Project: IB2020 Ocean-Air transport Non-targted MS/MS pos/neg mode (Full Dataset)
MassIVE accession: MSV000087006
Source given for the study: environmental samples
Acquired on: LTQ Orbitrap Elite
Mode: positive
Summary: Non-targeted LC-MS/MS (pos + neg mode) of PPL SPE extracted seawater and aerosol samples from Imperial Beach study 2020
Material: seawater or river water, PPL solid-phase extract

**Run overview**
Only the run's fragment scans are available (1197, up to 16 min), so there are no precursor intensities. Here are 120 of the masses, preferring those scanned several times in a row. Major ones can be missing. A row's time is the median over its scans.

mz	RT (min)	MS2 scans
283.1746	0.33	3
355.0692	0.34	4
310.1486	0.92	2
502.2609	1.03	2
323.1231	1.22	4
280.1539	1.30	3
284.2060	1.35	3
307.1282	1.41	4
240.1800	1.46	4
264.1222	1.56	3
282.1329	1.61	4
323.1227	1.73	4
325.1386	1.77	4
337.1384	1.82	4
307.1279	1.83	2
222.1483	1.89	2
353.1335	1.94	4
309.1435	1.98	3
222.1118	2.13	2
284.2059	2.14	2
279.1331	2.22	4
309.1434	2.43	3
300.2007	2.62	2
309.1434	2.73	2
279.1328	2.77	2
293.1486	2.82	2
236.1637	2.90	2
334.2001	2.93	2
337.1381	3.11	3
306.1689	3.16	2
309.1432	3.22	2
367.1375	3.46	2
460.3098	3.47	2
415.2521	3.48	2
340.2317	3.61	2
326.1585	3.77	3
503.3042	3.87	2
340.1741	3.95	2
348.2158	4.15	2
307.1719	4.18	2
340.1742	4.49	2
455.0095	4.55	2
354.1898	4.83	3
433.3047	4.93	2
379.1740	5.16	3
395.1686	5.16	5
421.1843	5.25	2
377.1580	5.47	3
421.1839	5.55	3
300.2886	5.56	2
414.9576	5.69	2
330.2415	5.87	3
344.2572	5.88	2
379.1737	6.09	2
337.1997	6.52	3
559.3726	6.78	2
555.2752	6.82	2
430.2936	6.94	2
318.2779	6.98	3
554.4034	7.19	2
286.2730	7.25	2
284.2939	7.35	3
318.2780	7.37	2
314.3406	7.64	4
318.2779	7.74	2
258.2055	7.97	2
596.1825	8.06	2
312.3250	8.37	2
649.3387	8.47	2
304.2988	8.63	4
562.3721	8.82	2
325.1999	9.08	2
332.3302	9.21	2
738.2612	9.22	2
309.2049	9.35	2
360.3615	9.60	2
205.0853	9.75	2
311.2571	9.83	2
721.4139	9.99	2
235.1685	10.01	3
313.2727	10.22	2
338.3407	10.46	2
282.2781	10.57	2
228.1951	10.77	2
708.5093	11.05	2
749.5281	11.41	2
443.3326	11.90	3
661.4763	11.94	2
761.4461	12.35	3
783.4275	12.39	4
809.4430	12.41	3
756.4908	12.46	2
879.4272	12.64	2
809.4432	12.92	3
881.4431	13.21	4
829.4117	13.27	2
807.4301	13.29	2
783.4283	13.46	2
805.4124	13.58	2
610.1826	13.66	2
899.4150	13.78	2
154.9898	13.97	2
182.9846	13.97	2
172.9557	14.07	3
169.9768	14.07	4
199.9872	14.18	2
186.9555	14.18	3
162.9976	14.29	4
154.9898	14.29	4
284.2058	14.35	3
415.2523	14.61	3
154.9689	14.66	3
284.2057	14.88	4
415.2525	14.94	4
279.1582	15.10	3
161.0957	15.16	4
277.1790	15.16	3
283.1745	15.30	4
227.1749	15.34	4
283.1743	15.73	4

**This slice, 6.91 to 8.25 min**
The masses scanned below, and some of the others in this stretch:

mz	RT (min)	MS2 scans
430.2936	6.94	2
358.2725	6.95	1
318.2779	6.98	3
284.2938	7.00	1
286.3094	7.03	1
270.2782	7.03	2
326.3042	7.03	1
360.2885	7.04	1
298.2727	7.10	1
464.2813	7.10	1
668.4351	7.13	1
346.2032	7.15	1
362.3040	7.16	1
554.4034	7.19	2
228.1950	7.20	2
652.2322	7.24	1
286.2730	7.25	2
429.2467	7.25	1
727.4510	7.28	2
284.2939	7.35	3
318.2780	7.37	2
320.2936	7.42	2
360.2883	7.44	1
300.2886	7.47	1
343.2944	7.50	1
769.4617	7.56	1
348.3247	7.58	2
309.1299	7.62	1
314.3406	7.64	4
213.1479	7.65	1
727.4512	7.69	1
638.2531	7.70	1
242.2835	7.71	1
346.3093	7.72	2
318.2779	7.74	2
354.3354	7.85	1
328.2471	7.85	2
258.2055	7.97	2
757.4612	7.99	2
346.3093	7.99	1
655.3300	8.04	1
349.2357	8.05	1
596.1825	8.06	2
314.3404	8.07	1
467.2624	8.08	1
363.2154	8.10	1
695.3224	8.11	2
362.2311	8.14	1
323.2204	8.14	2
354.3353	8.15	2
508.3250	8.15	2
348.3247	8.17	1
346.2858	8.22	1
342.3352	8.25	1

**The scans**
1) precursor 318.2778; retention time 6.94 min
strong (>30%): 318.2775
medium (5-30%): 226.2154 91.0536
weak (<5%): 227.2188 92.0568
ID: C21H36NO+; most likely C21H36NO as [M]+. No structure assigned. Likely class: Benzene and substituted derivatives.
Structure candidates for C21H36NO [M]+, most likely first:
- CC(=O)CCCCCCCCCC[N+](C)(C)Cc1ccccc1 (in silico) (0.23)
- other (0.77)
Assigned peaks:
- 318.2775 = C21H36NO+ (precursor)
- 226.2154 = C14H28NO+ (C7H8 lost)
- 91.0536 = C7H7+

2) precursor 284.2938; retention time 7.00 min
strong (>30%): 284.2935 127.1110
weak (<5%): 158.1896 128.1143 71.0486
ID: Composition C18H38NO+; not identified further.
Assigned peaks:
- 284.2935 = C18H38NO+ (precursor)
- 158.1896 = C10H24N+
- 127.1110 = C8H15O+

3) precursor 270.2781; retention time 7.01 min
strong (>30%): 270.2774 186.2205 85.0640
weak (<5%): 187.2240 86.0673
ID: C17H36NO+; most likely C17H35NO as [M+H]+. No structure assigned.
Assigned peaks:
- 270.2774 = C17H36NO+ (precursor)
- 186.2205 = C12H28N+ (C5H8O lost)
- 85.0640 = C5H9O+

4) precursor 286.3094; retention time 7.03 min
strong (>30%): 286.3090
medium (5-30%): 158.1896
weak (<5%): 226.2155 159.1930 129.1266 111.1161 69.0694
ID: Composition C18H40NO+; not identified further.
Assigned peaks:
- 286.3090 = C18H40NO+ (precursor)
- 158.1896 = C10H24N+
- 129.1266 = C8H17O+
- 111.1161 = C8H15+
- 69.0694 = C5H9+

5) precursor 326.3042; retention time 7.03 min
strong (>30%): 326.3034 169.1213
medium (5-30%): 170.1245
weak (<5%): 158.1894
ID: Composition C20H40NO2+; not identified further.
Assigned peaks:
- 326.3034 = C20H40NO2+ (precursor)
- 169.1213 = C10H17O2+
- 158.1894 = C10H24N+

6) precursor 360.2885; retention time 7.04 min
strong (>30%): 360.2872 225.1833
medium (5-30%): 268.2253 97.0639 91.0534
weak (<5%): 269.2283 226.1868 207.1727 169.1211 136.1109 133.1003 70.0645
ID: Composition C23H38NO2+; not identified further. Likely class: Benzene and substituted derivatives.
Assigned peaks:
- 360.2872 = C23H38NO2+ (precursor)
- 268.2253 = C16H30NO2+ (C7H8 lost)
- 225.1833 = C14H25O2+
- 207.1727 = C14H23O+
- 97.0639 = C6H9O+
- 91.0534 = C7H7+

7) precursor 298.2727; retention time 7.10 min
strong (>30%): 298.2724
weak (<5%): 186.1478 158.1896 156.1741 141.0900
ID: Composition C18H36NO2+; not identified further.
Assigned peaks:
- 298.2724 = C18H36NO2+ (precursor)
- 186.1478 = C10H20NO2+
- 158.1896 = C10H24N+
- 156.1741 = C10H22N+
- 141.0900 = C8H13O2+

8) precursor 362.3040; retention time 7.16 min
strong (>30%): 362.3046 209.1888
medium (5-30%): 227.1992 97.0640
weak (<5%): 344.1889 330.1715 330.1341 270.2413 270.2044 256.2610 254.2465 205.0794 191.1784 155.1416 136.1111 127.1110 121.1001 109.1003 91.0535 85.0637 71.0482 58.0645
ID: Composition C23H40NO2+; not identified further.
Assigned peaks:
- 362.3046 = C23H40NO2+ (precursor)
- 270.2413 = C16H32NO2+ (C7H8 lost)
- 254.2465 = C16H32NO+
- 227.1992 = C14H27O2+
- 209.1888 = C14H25O+
- 191.1784 = C14H23+
- 136.1111 = C9H14N+
- 127.1110 = C8H15O+
- 109.1003 = C8H13+
- 97.0640 = C6H9O+
- 91.0535 = C7H7+
- 58.0645 = C3H8N+

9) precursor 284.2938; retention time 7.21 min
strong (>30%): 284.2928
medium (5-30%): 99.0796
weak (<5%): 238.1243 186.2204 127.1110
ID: C18H38NO+; most likely C18H37NO as [M+H]+. No structure assigned.
Assigned peaks:
- 284.2928 = C18H38NO+ (precursor)
- 186.2204 = C12H28N+ (C6H10O lost)
- 127.1110 = C8H15O+
- 99.0796 = C6H11O+

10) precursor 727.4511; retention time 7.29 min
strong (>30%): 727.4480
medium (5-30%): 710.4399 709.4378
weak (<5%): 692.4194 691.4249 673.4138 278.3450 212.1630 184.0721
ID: C41H63N2O9+; most likely C41H62N2O9 as [M+H]+. No structure assigned.
Assigned peaks:
- 727.4480 = C41H63N2O9+ (precursor)
- 709.4378 = C41H61N2O8+ (H2O lost)
- 691.4249 = C41H59N2O7+ (2 H2O lost)
- 212.1630 = C12H22NO2+

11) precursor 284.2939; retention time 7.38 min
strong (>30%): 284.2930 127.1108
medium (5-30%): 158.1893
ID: Composition C18H38NO+; not identified further.
Assigned peaks:
- 284.2930 = C18H38NO+ (precursor)
- 158.1893 = C10H24N+
- 127.1108 = C8H15O+

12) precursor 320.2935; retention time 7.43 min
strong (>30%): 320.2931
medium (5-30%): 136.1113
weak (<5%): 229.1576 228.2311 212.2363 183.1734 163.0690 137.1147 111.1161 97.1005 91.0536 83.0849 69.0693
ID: Composition C21H38NO+; not identified further. Likely class: Benzene and substituted derivatives.
Assigned peaks:
- 320.2931 = C21H38NO+ (precursor)
- 228.2311 = C14H30NO+ (C7H8 lost)
- 212.2363 = C14H30N+
- 183.1734 = C12H23O+
- 136.1113 = C9H14N+
- 111.1161 = C8H15+
- 97.1005 = C7H13+
- 91.0536 = C7H7+
- 83.0849 = C6H11+
- 69.0693 = C5H9+

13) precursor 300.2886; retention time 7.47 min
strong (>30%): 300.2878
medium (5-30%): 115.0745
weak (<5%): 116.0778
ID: Composition C18H38NO2+; not identified further.
Assigned peaks:
- 300.2878 = C18H38NO2+ (precursor)
- 115.0745 = C6H11O2+

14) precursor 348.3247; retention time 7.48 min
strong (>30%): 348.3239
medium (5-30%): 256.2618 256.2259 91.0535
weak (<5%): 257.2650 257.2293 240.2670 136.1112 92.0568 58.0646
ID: C23H42NO+; most likely C23H42NO as [M]+. No structure assigned.
Structure candidates for C23H42NO [M]+, most likely first:
- CCCCCCCCCCCCC(O)C[N+](C)(C)Cc1ccccc1 (in silico) (0.07)
- CCCCCCCCCCCCCC(O)[N+](C)(C)Cc1ccccc1 (in silico) (0.04)
- benzyl-(1-hydroxytetradecan-2-yl)-dimethylazanium, CCCCCCCCCCCCC(CO)[N+](C)(C)Cc1ccccc1 (0.03)
- C[N+](C)(CCCCCCCCCCCCCCO)Cc1ccccc1 (in silico) (0.03)
- other (0.83)
Assigned peaks:
- 348.3239 = C23H42NO+ (precursor)
- 256.2618 = C16H34NO+ (C7H8 lost)
- 240.2670 = C16H34N+
- 136.1112 = C9H14N+
- 91.0535 = C7H7+
- 58.0646 = C3H8N+

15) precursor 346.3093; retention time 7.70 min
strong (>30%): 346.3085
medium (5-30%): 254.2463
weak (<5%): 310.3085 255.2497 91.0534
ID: Tentatively CC(=O)CCCCCCCCCCCC[N+](C)(C)Cc1ccccc1 or a related isomer (C23H40NO, [M]+). Likely class: Benzene and substituted derivatives.
Assigned peaks:
- 346.3085 = C23H40NO+ (precursor)
- 254.2463 = C16H32NO+ (C7H8 lost)
- 91.0534 = C7H7+

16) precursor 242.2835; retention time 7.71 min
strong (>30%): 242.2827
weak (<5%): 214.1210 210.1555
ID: Composition C16H36N+; not identified further. A better scan would help confirm this.

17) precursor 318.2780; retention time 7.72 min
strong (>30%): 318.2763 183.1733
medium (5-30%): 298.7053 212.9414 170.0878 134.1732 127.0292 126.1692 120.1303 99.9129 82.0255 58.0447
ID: Tentative composition C21H36NO+.
Assigned peaks:
- 318.2763 = C21H36NO+ (precursor)
- 183.1733 = C12H23O+

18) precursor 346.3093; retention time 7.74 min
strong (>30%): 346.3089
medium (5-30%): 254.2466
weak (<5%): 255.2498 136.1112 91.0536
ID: Tentatively CC(=O)CCCCCCCCCCCC[N+](C)(C)Cc1ccccc1 or a related isomer (C23H40NO, [M]+). Likely class: Benzene and substituted derivatives.
Assigned peaks:
- 346.3089 = C23H40NO+ (precursor)
- 254.2466 = C16H32NO+ (C7H8 lost)
- 136.1112 = C9H14N+
- 91.0536 = C7H7+

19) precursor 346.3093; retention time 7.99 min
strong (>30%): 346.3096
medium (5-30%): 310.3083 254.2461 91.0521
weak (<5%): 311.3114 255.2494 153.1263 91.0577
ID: C23H40NO+; most likely C23H40NO as [M]+. No structure assigned.

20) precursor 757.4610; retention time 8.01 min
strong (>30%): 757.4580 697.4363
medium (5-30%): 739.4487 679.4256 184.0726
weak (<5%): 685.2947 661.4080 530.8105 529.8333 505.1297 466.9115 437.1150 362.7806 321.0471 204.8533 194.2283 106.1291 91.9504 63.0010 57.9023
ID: C42H65N2O10+; most likely C42H64N2O10 as [M+H]+. No structure assigned.
Structure candidates for C42H64N2O10 [M+H]+, most likely first:
- CNCCNCC1(O)C2OC(=O)C=C2C2C(CC3(O)C2(C)CCC2C3(O)CC3CC(C(C)C4CCCC4)CCC4C(O)CCC2(C=O)C34OC(C)=O)C1O (in silico) (0.05)
- CNCCNCC1(O)C2OC(=O)C=C2C2C(CC3(OC(C)=O)C2(C)CCC2C3(O)CC3CC(C(C)C4CCCC4)CCC4C(O)CCC2(C=O)C34O)C1O (in silico) (0.03)
- CNCCNCC1(O)C2OC(=O)C=C2C2C(CC3(O)C2(C)CCC2C3(O)CC3CC(C(C)C4CCCC4)CCC4C(OC(C)=O)CCC2(C=O)C34O)C1O (in silico) (0.03)
- other (0.89)
Assigned peaks:
- 757.4580 = C42H65N2O10+ (precursor)
- 739.4487 = C42H63N2O9+ (H2O lost)
- 697.4363 = C40H61N2O8+ (C2H4O2 lost)
- 679.4256 = C40H59N2O7+ (C2H6O3 lost)

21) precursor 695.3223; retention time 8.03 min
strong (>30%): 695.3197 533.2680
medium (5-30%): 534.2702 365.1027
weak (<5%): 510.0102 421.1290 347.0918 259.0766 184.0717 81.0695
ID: Tentative composition C33H52NaO14+.
Assigned peaks:
- 695.3197 = C33H52NaO14+ (precursor)
- 533.2680 = C27H42NaO9+
- 421.1290 = C15H26NaO12+
- 365.1027 = C12H22NaO11+
- 347.0918 = C12H20NaO10+

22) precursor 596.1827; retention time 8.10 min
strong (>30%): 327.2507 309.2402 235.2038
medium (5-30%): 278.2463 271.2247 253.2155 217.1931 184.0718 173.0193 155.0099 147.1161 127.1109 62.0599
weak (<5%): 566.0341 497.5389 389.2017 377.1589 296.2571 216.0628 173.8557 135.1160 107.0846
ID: By mass alone: 147.1161 C11H15+, 127.1109 C8H15O+, 62.0599 C2H8NO+.

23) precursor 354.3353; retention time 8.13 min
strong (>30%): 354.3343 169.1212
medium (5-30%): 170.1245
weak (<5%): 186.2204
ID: Composition C22H44NO2+; not identified further.
Assigned peaks:
- 354.3343 = C22H44NO2+ (precursor)
- 186.2204 = C12H28N+
- 169.1212 = C10H17O2+

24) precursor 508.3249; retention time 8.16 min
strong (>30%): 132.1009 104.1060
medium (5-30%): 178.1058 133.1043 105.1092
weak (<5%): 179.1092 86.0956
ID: Likely CCC=CCC=CCC=CCC=CCC=CCC(=O)OCC(O)COC(OCC[N+](C)(C)C)C(=O)[O-] or a close isomer (C28H45NO7, [M+H]+).
Assigned peaks:
- 178.1058 = C7H16NO4+
- 132.1009 = C6H14NO2+
- 104.1060 = C5H14NO+

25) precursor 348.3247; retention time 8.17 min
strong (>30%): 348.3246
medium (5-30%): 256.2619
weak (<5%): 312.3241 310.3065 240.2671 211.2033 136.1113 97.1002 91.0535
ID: Composition C23H42NO+; not identified further. Likely class: Benzene and substituted derivatives.
Assigned peaks:
- 348.3246 = C23H42NO+ (precursor)
- 256.2619 = C16H34NO+ (C7H8 lost)
- 240.2671 = C16H34N+
- 211.2033 = C14H27O+
- 136.1113 = C9H14N+
- 97.1002 = C7H13+
- 91.0535 = C7H7+

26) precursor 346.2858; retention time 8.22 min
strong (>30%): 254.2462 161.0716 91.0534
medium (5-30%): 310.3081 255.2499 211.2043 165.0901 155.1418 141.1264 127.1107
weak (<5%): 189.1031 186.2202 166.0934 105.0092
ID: By mass alone: 155.1418 C10H19O+, 141.1264 C9H17O+, 127.1107 C8H15O+, 91.0534 C7H7+. Tentative formulas, best first: C20H41ClNO+, score 0.11.

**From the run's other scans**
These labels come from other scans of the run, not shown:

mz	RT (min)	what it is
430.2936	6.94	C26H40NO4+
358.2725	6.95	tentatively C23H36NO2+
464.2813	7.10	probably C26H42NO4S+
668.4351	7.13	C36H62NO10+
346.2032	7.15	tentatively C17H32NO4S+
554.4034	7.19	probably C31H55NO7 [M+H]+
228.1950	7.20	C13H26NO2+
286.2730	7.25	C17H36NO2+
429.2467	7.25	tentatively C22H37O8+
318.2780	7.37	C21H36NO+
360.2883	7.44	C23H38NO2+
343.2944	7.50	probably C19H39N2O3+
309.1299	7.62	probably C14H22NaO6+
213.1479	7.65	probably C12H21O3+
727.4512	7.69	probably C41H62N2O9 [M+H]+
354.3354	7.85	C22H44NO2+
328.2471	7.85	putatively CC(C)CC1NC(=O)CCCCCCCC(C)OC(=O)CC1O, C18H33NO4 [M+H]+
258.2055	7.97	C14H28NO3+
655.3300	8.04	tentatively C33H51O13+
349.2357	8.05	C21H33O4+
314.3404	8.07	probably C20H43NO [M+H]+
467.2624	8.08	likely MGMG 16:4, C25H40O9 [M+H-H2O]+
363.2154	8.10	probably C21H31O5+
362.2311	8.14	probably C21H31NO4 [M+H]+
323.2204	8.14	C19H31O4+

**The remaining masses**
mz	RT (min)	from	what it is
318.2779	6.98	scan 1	probably C21H36NO [M]+
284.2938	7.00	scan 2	C18H38NO+
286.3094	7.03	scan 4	C18H40NO+
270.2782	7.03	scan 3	probably C17H35NO [M+H]+
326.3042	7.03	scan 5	C20H40NO2+
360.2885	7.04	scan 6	C23H38NO2+
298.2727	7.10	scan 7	C18H36NO2+
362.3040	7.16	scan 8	C23H40NO2+
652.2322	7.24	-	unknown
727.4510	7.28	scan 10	probably C41H62N2O9 [M+H]+
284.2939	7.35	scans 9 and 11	probably C18H37NO [M+H]+
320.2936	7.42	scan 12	C21H38NO+
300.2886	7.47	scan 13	C18H38NO2+
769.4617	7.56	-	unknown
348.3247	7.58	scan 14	probably C23H42NO [M]+
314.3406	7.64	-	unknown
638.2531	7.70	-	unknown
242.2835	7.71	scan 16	probably C16H36N+
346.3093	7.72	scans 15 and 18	tentatively CC(=O)CCCCCCCCCCCC[N+](C)(C)Cc1ccccc1 or an isomer, C23H40NO [M]+, usually a lab contaminant
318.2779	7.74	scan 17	tentatively C21H36NO+
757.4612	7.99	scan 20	probably C42H64N2O10 [M+H]+
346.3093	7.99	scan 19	probably C23H40NO [M]+
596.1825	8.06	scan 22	unknown
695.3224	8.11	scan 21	tentatively C33H52NaO14+
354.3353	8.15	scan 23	C22H44NO2+
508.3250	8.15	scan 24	likely CCC=CCC=CCC=CCC=CCC=CCC(=O)OCC(O)COC(OCC[N+](C)(C)C)C(=O)[O-] or an isomer, C28H45NO7 [M+H]+
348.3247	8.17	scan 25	C23H42NO+
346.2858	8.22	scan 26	unknown
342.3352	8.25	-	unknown